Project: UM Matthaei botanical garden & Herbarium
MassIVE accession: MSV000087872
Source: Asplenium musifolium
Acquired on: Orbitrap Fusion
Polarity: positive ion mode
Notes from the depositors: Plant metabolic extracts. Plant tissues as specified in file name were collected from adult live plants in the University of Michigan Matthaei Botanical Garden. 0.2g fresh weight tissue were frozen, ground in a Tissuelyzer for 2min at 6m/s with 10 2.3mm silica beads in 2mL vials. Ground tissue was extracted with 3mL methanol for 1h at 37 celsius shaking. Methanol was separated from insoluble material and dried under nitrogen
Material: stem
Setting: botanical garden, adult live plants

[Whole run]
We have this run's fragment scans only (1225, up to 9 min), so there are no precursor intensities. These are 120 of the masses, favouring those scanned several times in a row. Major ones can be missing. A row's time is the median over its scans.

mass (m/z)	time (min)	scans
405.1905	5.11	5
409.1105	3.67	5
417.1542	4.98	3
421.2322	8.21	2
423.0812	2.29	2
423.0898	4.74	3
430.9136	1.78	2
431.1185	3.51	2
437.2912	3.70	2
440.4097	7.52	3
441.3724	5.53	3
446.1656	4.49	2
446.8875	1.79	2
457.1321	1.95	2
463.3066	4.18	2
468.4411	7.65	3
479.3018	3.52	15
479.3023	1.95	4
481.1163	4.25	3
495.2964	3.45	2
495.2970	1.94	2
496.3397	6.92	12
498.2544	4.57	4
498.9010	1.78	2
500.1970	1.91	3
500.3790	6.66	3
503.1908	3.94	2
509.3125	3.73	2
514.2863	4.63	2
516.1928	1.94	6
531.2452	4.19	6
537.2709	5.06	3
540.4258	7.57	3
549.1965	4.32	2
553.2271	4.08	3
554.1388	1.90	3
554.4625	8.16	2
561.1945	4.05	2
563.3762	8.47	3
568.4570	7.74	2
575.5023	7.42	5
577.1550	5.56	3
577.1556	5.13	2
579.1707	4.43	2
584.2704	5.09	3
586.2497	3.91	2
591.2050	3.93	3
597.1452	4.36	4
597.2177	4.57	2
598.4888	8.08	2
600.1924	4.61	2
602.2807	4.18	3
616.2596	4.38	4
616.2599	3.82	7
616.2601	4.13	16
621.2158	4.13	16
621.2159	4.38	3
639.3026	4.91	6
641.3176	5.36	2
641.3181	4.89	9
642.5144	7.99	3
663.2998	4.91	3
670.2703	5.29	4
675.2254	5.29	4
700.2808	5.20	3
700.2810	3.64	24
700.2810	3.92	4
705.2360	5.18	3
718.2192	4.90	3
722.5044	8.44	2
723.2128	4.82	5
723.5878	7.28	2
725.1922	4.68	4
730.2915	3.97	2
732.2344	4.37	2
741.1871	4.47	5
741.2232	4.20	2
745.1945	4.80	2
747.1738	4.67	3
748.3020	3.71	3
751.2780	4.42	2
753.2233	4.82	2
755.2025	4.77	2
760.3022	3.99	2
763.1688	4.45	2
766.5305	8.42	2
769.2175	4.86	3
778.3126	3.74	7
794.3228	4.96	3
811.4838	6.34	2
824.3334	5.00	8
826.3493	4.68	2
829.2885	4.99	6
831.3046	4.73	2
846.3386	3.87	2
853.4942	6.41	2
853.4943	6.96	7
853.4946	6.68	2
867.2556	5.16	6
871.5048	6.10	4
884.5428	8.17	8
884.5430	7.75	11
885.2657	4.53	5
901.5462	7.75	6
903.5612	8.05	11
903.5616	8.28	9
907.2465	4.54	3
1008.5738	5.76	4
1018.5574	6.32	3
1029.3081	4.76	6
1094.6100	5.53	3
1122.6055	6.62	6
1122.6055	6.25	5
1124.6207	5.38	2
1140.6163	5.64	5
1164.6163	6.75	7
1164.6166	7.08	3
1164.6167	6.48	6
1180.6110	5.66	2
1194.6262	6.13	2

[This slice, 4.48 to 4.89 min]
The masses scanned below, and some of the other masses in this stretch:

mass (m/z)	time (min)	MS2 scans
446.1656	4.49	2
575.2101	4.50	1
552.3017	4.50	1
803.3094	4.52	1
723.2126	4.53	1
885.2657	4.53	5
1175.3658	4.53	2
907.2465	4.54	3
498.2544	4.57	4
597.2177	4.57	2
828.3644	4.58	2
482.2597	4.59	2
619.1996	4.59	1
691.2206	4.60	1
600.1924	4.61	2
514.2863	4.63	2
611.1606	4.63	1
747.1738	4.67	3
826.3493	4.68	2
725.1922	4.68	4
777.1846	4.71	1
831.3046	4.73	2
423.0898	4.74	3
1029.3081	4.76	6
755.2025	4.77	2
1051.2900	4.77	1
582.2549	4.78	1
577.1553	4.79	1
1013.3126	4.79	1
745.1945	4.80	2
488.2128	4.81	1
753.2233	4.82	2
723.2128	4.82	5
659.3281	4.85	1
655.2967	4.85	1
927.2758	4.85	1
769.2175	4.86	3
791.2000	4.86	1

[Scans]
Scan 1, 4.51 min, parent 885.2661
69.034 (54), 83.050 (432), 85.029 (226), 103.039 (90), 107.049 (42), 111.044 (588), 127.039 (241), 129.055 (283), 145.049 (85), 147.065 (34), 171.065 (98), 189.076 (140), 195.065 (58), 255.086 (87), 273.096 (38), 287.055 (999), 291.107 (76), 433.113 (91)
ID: The ion is C39H49O23+. Estimated probability 0.98.
Peaks:
- m/z 433.113 C21H21O10+
- m/z 291.107 C12H19O8+
- m/z 287.055 C15H11O6+
- m/z 255.086 C12H15O6+
- m/z 195.065 C10H11O4+
- m/z 189.076 C8H13O5+
- m/z 171.065 C8H11O4+
- m/z 145.049 C6H9O4+
- m/z 129.055 C6H9O3+
- m/z 127.039 C6H7O3+
- m/z 111.044 C6H7O2+
- m/z 107.049 C7H7O+
- m/z 103.039 C4H7O3+
- m/z 85.029 C4H5O2+
- m/z 83.050 C5H7O+
- m/z 69.034 C4H5O+

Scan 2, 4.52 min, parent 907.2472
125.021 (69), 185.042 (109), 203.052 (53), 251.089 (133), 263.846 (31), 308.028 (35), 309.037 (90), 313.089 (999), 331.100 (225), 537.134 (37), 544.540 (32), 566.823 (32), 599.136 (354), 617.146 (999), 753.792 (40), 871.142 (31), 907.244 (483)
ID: Likely formula C39H48O23 ([M+Na]+, ion C39H48NaO23+). Estimated probability 0.95. Class: Flavonoids.
Peaks:
- m/z 907.244 C39H48NaO23+ (precursor)
- m/z 617.146 C27H30NaO15+
- m/z 599.136 C27H28NaO14+
- m/z 331.100 C12H20NaO9+
- m/z 313.089 C12H18NaO8+
- m/z 309.037 C15H10NaO6+
- m/z 251.089 C11H16NaO5+
- m/z 203.052 C6H12NaO6+
- m/z 185.042 C6H10NaO5+
- m/z 125.021 C4H6NaO3+

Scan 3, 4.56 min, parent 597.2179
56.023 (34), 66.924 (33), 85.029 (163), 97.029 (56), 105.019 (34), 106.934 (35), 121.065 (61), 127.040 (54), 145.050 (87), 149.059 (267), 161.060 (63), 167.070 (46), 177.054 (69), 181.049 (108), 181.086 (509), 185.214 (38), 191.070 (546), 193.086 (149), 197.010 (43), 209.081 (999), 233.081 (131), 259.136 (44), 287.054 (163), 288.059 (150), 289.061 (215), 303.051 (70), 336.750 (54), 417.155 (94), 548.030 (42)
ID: The ion is C28H37O14+. Estimated probability 1.00.
Peaks:
- m/z 417.155 C22H25O8+
- m/z 303.051 C15H11O7+
- m/z 287.054 C15H11O6+
- m/z 233.081 C13H13O4+
- m/z 209.081 C11H13O4+
- m/z 193.086 C11H13O3+
- m/z 191.070 C11H11O3+
- m/z 181.086 C10H13O3+
- m/z 181.049 C9H9O4+
- m/z 177.054 C10H9O3+
- m/z 167.070 C9H11O3+
- m/z 161.060 C10H9O2+
- m/z 149.059 C9H9O2+
- m/z 145.050 C6H9O4+
- m/z 127.040 C6H7O3+
- m/z 121.065 C8H9O+
- m/z 97.029 C5H5O2+
- m/z 85.029 C4H5O2+

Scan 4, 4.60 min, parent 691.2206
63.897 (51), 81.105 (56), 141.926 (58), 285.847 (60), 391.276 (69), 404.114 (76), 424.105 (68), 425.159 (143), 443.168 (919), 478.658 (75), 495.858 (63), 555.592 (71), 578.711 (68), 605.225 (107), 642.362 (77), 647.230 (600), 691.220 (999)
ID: Likely formula C31H40O16 ([M+Na]+, ion C31H40NaO16+). Estimated probability 0.95.
Peaks:
- m/z 691.220 C31H40NaO16+ (precursor)
- m/z 647.230 C30H40NaO14+
- m/z 605.225 C30H37O13+
- m/z 443.168 C22H28NaO8+

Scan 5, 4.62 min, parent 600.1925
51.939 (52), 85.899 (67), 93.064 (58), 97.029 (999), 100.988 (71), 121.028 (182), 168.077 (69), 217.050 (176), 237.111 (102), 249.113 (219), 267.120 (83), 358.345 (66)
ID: Likely formula C26H30O15 ([M+NH4]+, ion C26H34NO15+). Estimated probability 0.89.
Peaks:
- m/z 249.113 C14H17O4+
- m/z 217.050 C12H9O4+
- m/z 121.028 C7H5O2+
- m/z 100.988 C3HO4+
- m/z 97.029 C5H5O2+

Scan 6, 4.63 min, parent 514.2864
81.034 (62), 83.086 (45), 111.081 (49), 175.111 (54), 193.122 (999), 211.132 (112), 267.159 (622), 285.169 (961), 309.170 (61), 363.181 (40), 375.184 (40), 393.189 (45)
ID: Likely formula C22H40O12 ([M+NH4]+, ion C22H44NO12+). Estimated probability 0.90.
Peaks:
- m/z 267.159 C15H23O4+
- m/z 211.132 C12H19O3+
- m/z 193.122 C12H17O2+
- m/z 175.111 C12H15O+
- m/z 111.081 C7H11O+
- m/z 83.086 C6H11+
- m/z 81.034 C5H5O+

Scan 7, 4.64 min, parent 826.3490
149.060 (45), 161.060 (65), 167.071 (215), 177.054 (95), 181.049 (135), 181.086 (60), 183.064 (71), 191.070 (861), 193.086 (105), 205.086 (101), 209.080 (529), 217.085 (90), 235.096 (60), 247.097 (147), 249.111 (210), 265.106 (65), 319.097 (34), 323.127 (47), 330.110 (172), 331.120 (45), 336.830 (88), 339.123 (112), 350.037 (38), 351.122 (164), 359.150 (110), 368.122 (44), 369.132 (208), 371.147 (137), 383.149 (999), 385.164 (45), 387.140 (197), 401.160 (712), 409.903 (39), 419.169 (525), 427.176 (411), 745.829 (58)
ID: Likely formula C39H52O18 ([M+NH4]+, ion C39H56NO18+). Estimated probability 0.92.
Peaks:
- m/z 427.176 C24H27O7+
- m/z 419.169 C22H27O8+
- m/z 401.160 C22H25O7+
- m/z 385.164 C22H25O6+
- m/z 383.149 C22H23O6+
- m/z 371.147 C21H23O6+
- m/z 369.132 C21H21O6+
- m/z 359.150 C20H23O6+
- m/z 351.122 C21H19O5+
- m/z 339.123 C20H19O5+
- m/z 330.110 C18H18O6+•
- m/z 323.127 C20H19O4+
- m/z 265.106 C14H17O5+
- m/z 249.111 C14H17O4+
- m/z 247.097 C14H15O4+
- m/z 235.096 C13H15O4+
- m/z 217.085 C13H13O3+
- m/z 209.080 C11H13O4+
- m/z 205.086 C12H13O3+
- m/z 193.086 C11H13O3+
- m/z 191.070 C11H11O3+
- m/z 183.064 C9H11O4+
- m/z 181.086 C10H13O3+
- m/z 181.049 C9H9O4+
- m/z 177.054 C10H9O3+
- m/z 167.071 C9H11O3+
- m/z 161.060 C10H9O2+
- m/z 149.060 C9H9O2+

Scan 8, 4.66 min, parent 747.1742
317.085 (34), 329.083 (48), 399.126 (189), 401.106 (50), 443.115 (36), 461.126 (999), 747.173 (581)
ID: [M+Na]+ of C32H36O19; a weak lead is CC(O)(CC(=O)O)CC(=O)OCC1OC(Oc2c(-c3ccc(O)cc3)oc3cc(O)cc(O)c3c2=O)C(OC2OCC(O)(CO)C2O)C(O)C1O or something close to it. Estimated probability 0.52. Class: Flavonoids.
Peaks:
- m/z 747.173 C32H36NaO19+ (precursor)
- m/z 461.126 C17H26NaO13+
- m/z 399.126 C16H24NaO10+
- m/z 329.083 C12H18NaO9+
Chance of each structure for C32H36O19 [M+Na]+:
- 0.39 CC(O)(CC(=O)O)CC(=O)OCC1OC(Oc2c(-c3ccc(O)cc3)oc3cc(O)cc(O)c3c2=O)C(OC2OCC(O)(CO)C2O)C(O)C1O
- 0.61 other

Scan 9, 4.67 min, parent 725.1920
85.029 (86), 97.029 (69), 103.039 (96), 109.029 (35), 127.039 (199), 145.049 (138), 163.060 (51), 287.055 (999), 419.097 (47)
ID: Elutes with scan 8, and the two masses fit one molecule, C32H36O19, as [M+Na]+ there and [M+H]+ here. So this ion is probably C32H37O19+.
Peaks:
- m/z 287.055 C15H11O6+
- m/z 163.060 C6H11O5+
- m/z 145.049 C6H9O4+
- m/z 127.039 C6H7O3+
- m/z 109.029 C6H5O2+
- m/z 97.029 C5H5O2+
- m/z 85.029 C4H5O2+

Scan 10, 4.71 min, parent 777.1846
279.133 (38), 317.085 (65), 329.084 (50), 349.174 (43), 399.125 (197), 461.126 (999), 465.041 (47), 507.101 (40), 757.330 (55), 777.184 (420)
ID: [M+Na]+ of C33H38O20; a weak lead is COc1cc(O)c2c(=O)c(OC3OC(COC(=O)CC(C)(O)CC(=O)O)C(O)C(O)C3OC3OCC(O)(CO)C3O)c(-c3ccc(O)c(O)c3)oc2c1 or something close to it. Estimated probability 0.52.
Peaks:
- m/z 777.184 C33H38NaO20+ (precursor)
- m/z 507.101 C19H23O16+
- m/z 465.041 C21H14NaO11+
- m/z 461.126 C17H26NaO13+
- m/z 399.125 C16H24NaO10+
- m/z 329.084 C12H18NaO9+
- m/z 317.085 C11H18NaO9+
Chance of each structure for C33H38O20 [M+Na]+:
- 0.21 COc1cc(O)c2c(=O)c(OC3OC(COC(=O)CC(C)(O)CC(=O)O)C(O)C(O)C3OC3OCC(O)(CO)C3O)c(-c3ccc(O)c(O)c3)oc2c1
- 0.79 other

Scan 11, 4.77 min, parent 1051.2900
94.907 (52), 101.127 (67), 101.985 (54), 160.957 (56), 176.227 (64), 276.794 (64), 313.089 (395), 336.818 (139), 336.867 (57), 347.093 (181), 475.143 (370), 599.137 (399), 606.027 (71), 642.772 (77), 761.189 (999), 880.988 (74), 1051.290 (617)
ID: [M+H]+ of C47H54O27; a weak lead is CC1OC(OCC2OC(Oc3c(-c4ccc(O)c(O)c4)oc4cc(O)cc(O)c4c3=O)C(OC3OC(CO)C(O)C(O)C3O)C(O)C2O)C(OC(=O)C=Cc2ccc(O)cc2)C(OC2OCC(O)C(O)C2O)C1O or something close to it. A better scan would help confirm this. Estimated probability 0.52.
Peaks:
- m/z 1051.290 C47H55O27+ (precursor)
- m/z 761.189 C35H37O19+
- m/z 599.137 C29H27O14+
- m/z 475.143 C20H27O13+
- m/z 347.093 C21H15O5+

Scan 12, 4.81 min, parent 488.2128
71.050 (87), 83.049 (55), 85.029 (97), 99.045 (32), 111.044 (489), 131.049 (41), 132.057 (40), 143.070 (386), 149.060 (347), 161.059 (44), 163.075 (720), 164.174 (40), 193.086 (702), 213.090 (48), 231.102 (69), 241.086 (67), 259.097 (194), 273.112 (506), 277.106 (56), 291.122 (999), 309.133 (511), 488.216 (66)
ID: Likely formula C22H30O11 ([M+NH4]+, ion C22H34NO11+). Estimated probability 0.99.
Peaks:
- m/z 488.216 C22H34NO11+ (precursor)
- m/z 309.133 C16H21O6+
- m/z 291.122 C16H19O5+
- m/z 277.106 C15H17O5+
- m/z 259.097 C15H15O4+
- m/z 241.086 C15H13O3+
- m/z 231.102 C14H15O3+
- m/z 213.090 C14H13O2+
- m/z 193.086 C11H13O3+
- m/z 163.075 C10H11O2+
- m/z 161.059 C10H9O2+
- m/z 149.060 C9H9O2+
- m/z 143.070 C7H11O3+
- m/z 131.049 C9H7O+
- m/z 111.044 C6H7O2+
- m/z 85.029 C4H5O2+
- m/z 83.049 C5H7O+
- m/z 71.050 C4H7O+

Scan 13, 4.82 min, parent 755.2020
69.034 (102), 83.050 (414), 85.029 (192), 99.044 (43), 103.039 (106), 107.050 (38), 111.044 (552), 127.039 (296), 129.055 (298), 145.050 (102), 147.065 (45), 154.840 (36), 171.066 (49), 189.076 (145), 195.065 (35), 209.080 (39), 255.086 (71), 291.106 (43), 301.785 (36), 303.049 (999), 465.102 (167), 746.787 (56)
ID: Elutes with scan 10, and the two masses fit one molecule, C33H38O20, as [M+Na]+ there and [M+H]+ here. That would make the ion C33H39O20+.
Peaks:
- m/z 465.102 C21H21O12+
- m/z 303.049 C15H11O7+
- m/z 291.106 C12H19O8+
- m/z 255.086 C12H15O6+
- m/z 189.076 C8H13O5+
- m/z 171.066 C8H11O4+
- m/z 147.065 C6H11O4+
- m/z 145.050 C6H9O4+
- m/z 129.055 C6H9O3+
- m/z 127.039 C6H7O3+
- m/z 111.044 C6H7O2+
- m/z 103.039 C4H7O3+
- m/z 99.044 C5H7O2+
- m/z 85.029 C4H5O2+
- m/z 83.050 C5H7O+
- m/z 69.034 C4H5O+

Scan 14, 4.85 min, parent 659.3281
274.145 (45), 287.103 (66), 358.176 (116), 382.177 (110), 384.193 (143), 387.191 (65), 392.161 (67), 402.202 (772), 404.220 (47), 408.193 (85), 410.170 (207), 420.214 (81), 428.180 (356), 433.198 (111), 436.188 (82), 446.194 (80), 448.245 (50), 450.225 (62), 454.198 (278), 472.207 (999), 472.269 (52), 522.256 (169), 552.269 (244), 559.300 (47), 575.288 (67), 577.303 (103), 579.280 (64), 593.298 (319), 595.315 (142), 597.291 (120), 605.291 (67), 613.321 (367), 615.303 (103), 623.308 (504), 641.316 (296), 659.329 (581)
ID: The ion is C32H51O14+. A better scan would help confirm this.

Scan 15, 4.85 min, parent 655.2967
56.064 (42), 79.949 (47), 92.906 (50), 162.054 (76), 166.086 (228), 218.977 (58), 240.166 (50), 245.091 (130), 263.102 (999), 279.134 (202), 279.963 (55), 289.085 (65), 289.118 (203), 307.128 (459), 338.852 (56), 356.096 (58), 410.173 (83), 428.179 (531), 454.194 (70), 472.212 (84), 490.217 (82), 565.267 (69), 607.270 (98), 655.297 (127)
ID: Best ion formula, uncertain: C32H47O14+. A better scan would help confirm this. Much of the strong signal is not assigned to this ion.

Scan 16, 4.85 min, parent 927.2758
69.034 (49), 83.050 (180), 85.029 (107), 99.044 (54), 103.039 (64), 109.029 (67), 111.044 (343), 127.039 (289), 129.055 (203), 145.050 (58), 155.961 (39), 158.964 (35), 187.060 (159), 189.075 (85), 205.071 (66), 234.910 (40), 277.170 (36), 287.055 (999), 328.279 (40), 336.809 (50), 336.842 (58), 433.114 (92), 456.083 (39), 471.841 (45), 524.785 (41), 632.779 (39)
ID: Likely formula C41H50O24 ([M+H]+, ion C41H51O24+). Estimated probability 0.82. Class: Flavonoids.
Peaks:
- m/z 433.114 C21H21O10+
- m/z 287.055 C15H11O6+
- m/z 205.071 C8H13O6+
- m/z 189.075 C8H13O5+
- m/z 187.060 C8H11O5+
- m/z 145.050 C6H9O4+
- m/z 129.055 C6H9O3+
- m/z 127.039 C6H7O3+
- m/z 111.044 C6H7O2+
- m/z 109.029 C6H5O2+
- m/z 103.039 C4H7O3+
- m/z 99.044 C5H7O2+
- m/z 85.029 C4H5O2+
- m/z 83.050 C5H7O+
- m/z 69.034 C4H5O+
Chance of each structure for C41H52O25 [M+H-H2O]+:
- 0.15 CC(=O)OC1C(C)OC(OC2C(Oc3c(-c4ccc(O)cc4)oc4cc(OC5OC(CO)C(O)C(O)C5O)cc(O)c4c3=O)OC(COC3OC(C)C(O)C(O)C3O)C(O)C2O)C(O)C1O
- 0.85 other

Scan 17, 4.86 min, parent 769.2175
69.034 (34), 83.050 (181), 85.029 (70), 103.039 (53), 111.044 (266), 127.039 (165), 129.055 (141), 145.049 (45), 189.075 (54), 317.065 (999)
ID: The ion is C34H41O20+. Estimated probability 0.98.
Peaks:
- m/z 317.065 C16H13O7+
- m/z 189.075 C8H13O5+
- m/z 145.049 C6H9O4+
- m/z 129.055 C6H9O3+
- m/z 127.039 C6H7O3+
- m/z 111.044 C6H7O2+
- m/z 103.039 C4H7O3+
- m/z 85.029 C4H5O2+
- m/z 83.050 C5H7O+

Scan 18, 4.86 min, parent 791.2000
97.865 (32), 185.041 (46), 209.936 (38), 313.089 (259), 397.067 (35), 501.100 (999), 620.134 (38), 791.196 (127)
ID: The ion is C34H40NaO20+. Estimated probability 0.97. Class: Flavonoids.
Peaks:
- m/z 791.196 C34H40NaO20+ (precursor)
- m/z 501.100 C22H22NaO12+
- m/z 313.089 C12H18NaO8+

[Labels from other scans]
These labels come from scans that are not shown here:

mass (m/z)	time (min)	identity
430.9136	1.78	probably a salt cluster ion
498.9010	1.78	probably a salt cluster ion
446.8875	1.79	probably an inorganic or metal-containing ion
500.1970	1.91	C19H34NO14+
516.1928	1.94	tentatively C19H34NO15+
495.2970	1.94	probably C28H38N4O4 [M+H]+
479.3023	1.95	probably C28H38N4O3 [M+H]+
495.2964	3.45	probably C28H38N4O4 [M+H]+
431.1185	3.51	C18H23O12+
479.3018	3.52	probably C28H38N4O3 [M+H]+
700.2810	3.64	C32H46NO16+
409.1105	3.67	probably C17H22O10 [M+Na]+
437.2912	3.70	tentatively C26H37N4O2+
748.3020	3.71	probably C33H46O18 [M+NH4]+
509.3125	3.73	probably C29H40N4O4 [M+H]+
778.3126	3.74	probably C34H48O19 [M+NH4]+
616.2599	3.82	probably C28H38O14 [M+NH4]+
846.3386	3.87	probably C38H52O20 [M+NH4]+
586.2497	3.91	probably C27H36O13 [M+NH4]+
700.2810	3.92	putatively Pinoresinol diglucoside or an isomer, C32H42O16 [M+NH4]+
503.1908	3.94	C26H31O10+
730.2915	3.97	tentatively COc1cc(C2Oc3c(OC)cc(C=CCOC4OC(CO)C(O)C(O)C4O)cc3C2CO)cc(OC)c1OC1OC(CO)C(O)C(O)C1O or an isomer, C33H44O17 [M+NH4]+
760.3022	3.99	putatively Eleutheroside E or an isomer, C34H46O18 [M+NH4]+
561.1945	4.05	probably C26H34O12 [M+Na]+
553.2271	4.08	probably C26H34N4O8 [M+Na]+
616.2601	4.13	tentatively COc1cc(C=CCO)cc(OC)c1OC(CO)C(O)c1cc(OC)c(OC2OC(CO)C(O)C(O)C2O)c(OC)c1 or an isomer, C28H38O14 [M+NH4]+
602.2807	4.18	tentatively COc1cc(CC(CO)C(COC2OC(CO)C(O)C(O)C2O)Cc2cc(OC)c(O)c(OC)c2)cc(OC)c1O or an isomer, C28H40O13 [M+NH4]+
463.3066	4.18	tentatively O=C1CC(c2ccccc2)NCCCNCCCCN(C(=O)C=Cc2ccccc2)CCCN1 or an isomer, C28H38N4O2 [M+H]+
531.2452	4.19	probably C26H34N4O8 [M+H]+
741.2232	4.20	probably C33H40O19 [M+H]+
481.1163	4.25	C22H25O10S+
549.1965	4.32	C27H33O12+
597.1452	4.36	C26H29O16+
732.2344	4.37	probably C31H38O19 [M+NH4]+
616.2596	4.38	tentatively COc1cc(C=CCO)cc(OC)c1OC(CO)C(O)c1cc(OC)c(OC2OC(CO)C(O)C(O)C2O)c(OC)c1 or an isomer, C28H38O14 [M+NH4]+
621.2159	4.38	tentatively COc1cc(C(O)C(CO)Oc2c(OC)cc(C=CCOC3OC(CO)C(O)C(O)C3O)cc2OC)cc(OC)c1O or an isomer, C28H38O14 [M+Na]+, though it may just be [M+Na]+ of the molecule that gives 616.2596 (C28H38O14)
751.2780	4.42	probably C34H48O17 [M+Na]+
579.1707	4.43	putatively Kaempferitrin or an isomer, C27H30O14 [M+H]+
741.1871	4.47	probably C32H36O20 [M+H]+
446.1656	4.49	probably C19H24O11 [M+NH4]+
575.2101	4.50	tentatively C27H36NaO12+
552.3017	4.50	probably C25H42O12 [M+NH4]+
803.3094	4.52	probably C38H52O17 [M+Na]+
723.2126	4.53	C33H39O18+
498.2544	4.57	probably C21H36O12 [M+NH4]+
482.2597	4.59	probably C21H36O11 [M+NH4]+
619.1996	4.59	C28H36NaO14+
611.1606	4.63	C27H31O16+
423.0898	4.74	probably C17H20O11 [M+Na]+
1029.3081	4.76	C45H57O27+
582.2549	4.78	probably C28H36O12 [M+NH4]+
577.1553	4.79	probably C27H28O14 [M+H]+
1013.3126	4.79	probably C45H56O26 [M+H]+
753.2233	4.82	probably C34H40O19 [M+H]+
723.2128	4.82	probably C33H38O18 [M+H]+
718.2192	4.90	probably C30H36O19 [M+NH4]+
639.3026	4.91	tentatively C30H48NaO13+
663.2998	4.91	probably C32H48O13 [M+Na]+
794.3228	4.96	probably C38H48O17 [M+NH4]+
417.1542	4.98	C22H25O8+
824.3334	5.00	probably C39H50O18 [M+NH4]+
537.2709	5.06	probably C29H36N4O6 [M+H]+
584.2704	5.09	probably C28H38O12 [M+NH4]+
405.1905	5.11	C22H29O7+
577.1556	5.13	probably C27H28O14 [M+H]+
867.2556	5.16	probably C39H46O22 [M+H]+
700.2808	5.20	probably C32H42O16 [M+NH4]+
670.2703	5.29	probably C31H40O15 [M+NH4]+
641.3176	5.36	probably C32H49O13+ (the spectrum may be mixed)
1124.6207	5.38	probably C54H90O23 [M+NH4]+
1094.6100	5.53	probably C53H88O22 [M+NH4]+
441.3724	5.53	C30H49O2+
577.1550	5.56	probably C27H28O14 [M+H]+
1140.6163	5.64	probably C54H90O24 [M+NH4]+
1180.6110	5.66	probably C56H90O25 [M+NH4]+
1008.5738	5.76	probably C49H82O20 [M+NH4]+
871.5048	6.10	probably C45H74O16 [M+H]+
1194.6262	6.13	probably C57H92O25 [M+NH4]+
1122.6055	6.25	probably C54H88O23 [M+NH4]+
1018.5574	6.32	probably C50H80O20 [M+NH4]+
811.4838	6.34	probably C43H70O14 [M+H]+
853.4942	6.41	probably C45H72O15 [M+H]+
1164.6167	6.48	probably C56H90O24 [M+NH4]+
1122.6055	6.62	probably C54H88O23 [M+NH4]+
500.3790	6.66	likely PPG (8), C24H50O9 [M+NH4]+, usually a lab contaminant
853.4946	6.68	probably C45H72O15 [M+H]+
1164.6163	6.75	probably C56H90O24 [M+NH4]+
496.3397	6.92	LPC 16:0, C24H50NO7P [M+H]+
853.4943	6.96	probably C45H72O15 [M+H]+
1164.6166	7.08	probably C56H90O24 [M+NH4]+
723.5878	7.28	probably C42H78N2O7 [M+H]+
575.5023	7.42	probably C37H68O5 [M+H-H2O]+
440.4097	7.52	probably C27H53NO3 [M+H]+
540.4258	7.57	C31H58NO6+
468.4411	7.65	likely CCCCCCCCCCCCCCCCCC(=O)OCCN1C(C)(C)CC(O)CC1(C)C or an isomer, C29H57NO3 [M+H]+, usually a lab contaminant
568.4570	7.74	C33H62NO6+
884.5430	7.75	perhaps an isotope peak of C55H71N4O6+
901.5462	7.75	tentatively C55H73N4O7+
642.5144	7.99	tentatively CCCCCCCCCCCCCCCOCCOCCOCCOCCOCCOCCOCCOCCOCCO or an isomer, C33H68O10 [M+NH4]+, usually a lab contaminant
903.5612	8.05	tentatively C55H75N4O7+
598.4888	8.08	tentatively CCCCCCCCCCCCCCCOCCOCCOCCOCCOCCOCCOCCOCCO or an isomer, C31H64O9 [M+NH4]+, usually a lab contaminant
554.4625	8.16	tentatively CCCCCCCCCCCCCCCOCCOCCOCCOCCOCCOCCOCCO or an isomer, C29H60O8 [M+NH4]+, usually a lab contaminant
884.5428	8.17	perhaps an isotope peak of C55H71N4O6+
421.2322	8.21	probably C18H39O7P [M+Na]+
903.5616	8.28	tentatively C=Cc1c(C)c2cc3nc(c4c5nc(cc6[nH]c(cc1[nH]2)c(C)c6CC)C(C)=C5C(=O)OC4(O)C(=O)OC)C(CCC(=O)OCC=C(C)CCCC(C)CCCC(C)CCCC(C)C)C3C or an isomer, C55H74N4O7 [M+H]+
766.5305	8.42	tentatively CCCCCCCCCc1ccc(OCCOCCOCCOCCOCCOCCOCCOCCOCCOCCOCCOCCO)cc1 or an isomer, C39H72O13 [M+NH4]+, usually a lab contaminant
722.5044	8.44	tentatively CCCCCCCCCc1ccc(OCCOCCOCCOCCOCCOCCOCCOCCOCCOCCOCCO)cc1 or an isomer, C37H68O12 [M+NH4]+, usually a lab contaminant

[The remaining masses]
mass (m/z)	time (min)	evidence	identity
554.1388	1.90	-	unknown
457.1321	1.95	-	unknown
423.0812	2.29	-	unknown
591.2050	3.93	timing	probably [M+Na]+ of the molecule that gives 586.2497 (C27H36O13)
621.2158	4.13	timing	probably [M+Na]+ of the molecule that gives 616.2601 (C28H38O14)
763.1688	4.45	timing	probably [M+Na]+ of the molecule that gives 741.1871 (C32H36O20)
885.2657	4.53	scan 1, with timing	probably [M+H]+ of the molecule that gives 907.2465 (C39H48O23)
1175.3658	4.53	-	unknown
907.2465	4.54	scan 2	probably C39H48O23 [M+Na]+
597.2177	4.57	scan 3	C28H37O14+
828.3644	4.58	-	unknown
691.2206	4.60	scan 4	probably C31H40O16 [M+Na]+
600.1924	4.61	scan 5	probably C26H30O15 [M+NH4]+
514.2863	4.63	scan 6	probably C22H40O12 [M+NH4]+
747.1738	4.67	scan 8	tentatively CC(O)(CC(=O)O)CC(=O)OCC1OC(Oc2c(-c3ccc(O)cc3)oc3cc(O)cc(O)c3c2=O)C(OC2OCC(O)(CO)C2O)C(O)C1O or an isomer, C32H36O19 [M+Na]+
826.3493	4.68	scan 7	probably C39H52O18 [M+NH4]+
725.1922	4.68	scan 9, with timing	probably [M+H]+ of the molecule that gives 747.1738 (C32H36O19)
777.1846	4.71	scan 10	tentatively COc1cc(O)c2c(=O)c(OC3OC(COC(=O)CC(C)(O)CC(=O)O)C(O)C(O)C3OC3OCC(O)(CO)C3O)c(-c3ccc(O)c(O)c3)oc2c1 or an isomer, C33H38O20 [M+Na]+
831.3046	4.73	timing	probably [M+Na]+ of the molecule that gives 826.3493 (C39H52O18)
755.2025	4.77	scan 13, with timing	probably [M+H]+ of the molecule that gives 777.1846 (C33H38O20)
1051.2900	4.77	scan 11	tentatively CC1OC(OCC2OC(Oc3c(-c4ccc(O)c(O)c4)oc4cc(O)cc(O)c4c3=O)C(OC3OC(CO)C(O)C(O)C3O)C(O)C2O)C(OC(=O)C=Cc2ccc(O)cc2)C(OC2OCC(O)C(O)C2O)C1O or an isomer, C47H54O27 [M+H]+
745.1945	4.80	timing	probably [M+Na]+ of the molecule that gives 723.2128 (C33H38O18)
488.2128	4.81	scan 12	probably C22H30O11 [M+NH4]+
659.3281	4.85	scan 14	probably C32H51O14+
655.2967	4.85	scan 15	tentatively C32H47O14+ (the spectrum may be mixed)
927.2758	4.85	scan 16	probably C41H50O24 [M+H]+
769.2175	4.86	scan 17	C34H41O20+
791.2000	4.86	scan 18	C34H40NaO20+
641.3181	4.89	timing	probably [M+H]+ of the molecule that gives 663.2998 (C32H48O13)
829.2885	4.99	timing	probably [M+Na]+ of the molecule that gives 824.3334 (C39H50O18)
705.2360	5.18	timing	probably [M+Na]+ of the molecule that gives 700.2808 (C32H42O16)
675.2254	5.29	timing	probably [M+Na]+ of the molecule that gives 670.2703 (C31H40O15)
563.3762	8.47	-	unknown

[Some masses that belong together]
- At 3.91 min, 2 masses probably come from one molecule, C27H36O13: 586.2497 [M+NH4]+ and 591.2050 [M+Na]+.
- At 4.13 min, 2 masses probably come from one molecule, tentatively COc1cc(C=CCO)cc(OC)c1OC(CO)C(O)c1cc(OC)c(OC2OC(CO)C(O)C(O)C2O)c(OC)c1 or an isomer (C28H38O14): 616.2601 [M+NH4]+ and 621.2158 [M+Na]+.
- At 4.47 min, 2 masses probably come from one molecule, C32H36O20: 741.1871 [M+H]+ and 763.1688 [M+Na]+.
- At 4.54 min, 2 masses probably come from one molecule, C39H48O23: 907.2465 [M+Na]+ and 885.2657 [M+H]+.
- At 4.67 min, 2 masses probably come from one molecule, tentatively CC(O)(CC(=O)O)CC(=O)OCC1OC(Oc2c(-c3ccc(O)cc3)oc3cc(O)cc(O)c3c2=O)C(OC2OCC(O)(CO)C2O)C(O)C1O or an isomer (C32H36O19): 747.1738 [M+Na]+ and 725.1922 [M+H]+.
- At 4.68 min, 2 masses probably come from one molecule, C39H52O18: 826.3493 [M+NH4]+ and 831.3046 [M+Na]+.
- At 4.71 min, 2 masses probably come from one molecule, tentatively COc1cc(O)c2c(=O)c(OC3OC(COC(=O)CC(C)(O)CC(=O)O)C(O)C(O)C3OC3OCC(O)(CO)C3O)c(-c3ccc(O)c(O)c3)oc2c1 or an isomer (C33H38O20): 777.1846 [M+Na]+ and 755.2025 [M+H]+.
- At 4.82 min, 2 masses probably come from one molecule, C33H38O18: 723.2128 [M+H]+ and 745.1945 [M+Na]+.
- At 4.91 min, 2 masses probably come from one molecule, C32H48O13: 663.2998 [M+Na]+ and 641.3181 [M+H]+.
- At 5.00 min, 2 masses probably come from one molecule, C39H50O18: 824.3334 [M+NH4]+ and 829.2885 [M+Na]+.
- At 5.20 min, 2 masses probably come from one molecule, C32H42O16: 700.2808 [M+NH4]+ and 705.2360 [M+Na]+.
- At 5.29 min, 2 masses probably come from one molecule, C31H40O15: 670.2703 [M+NH4]+ and 675.2254 [M+Na]+.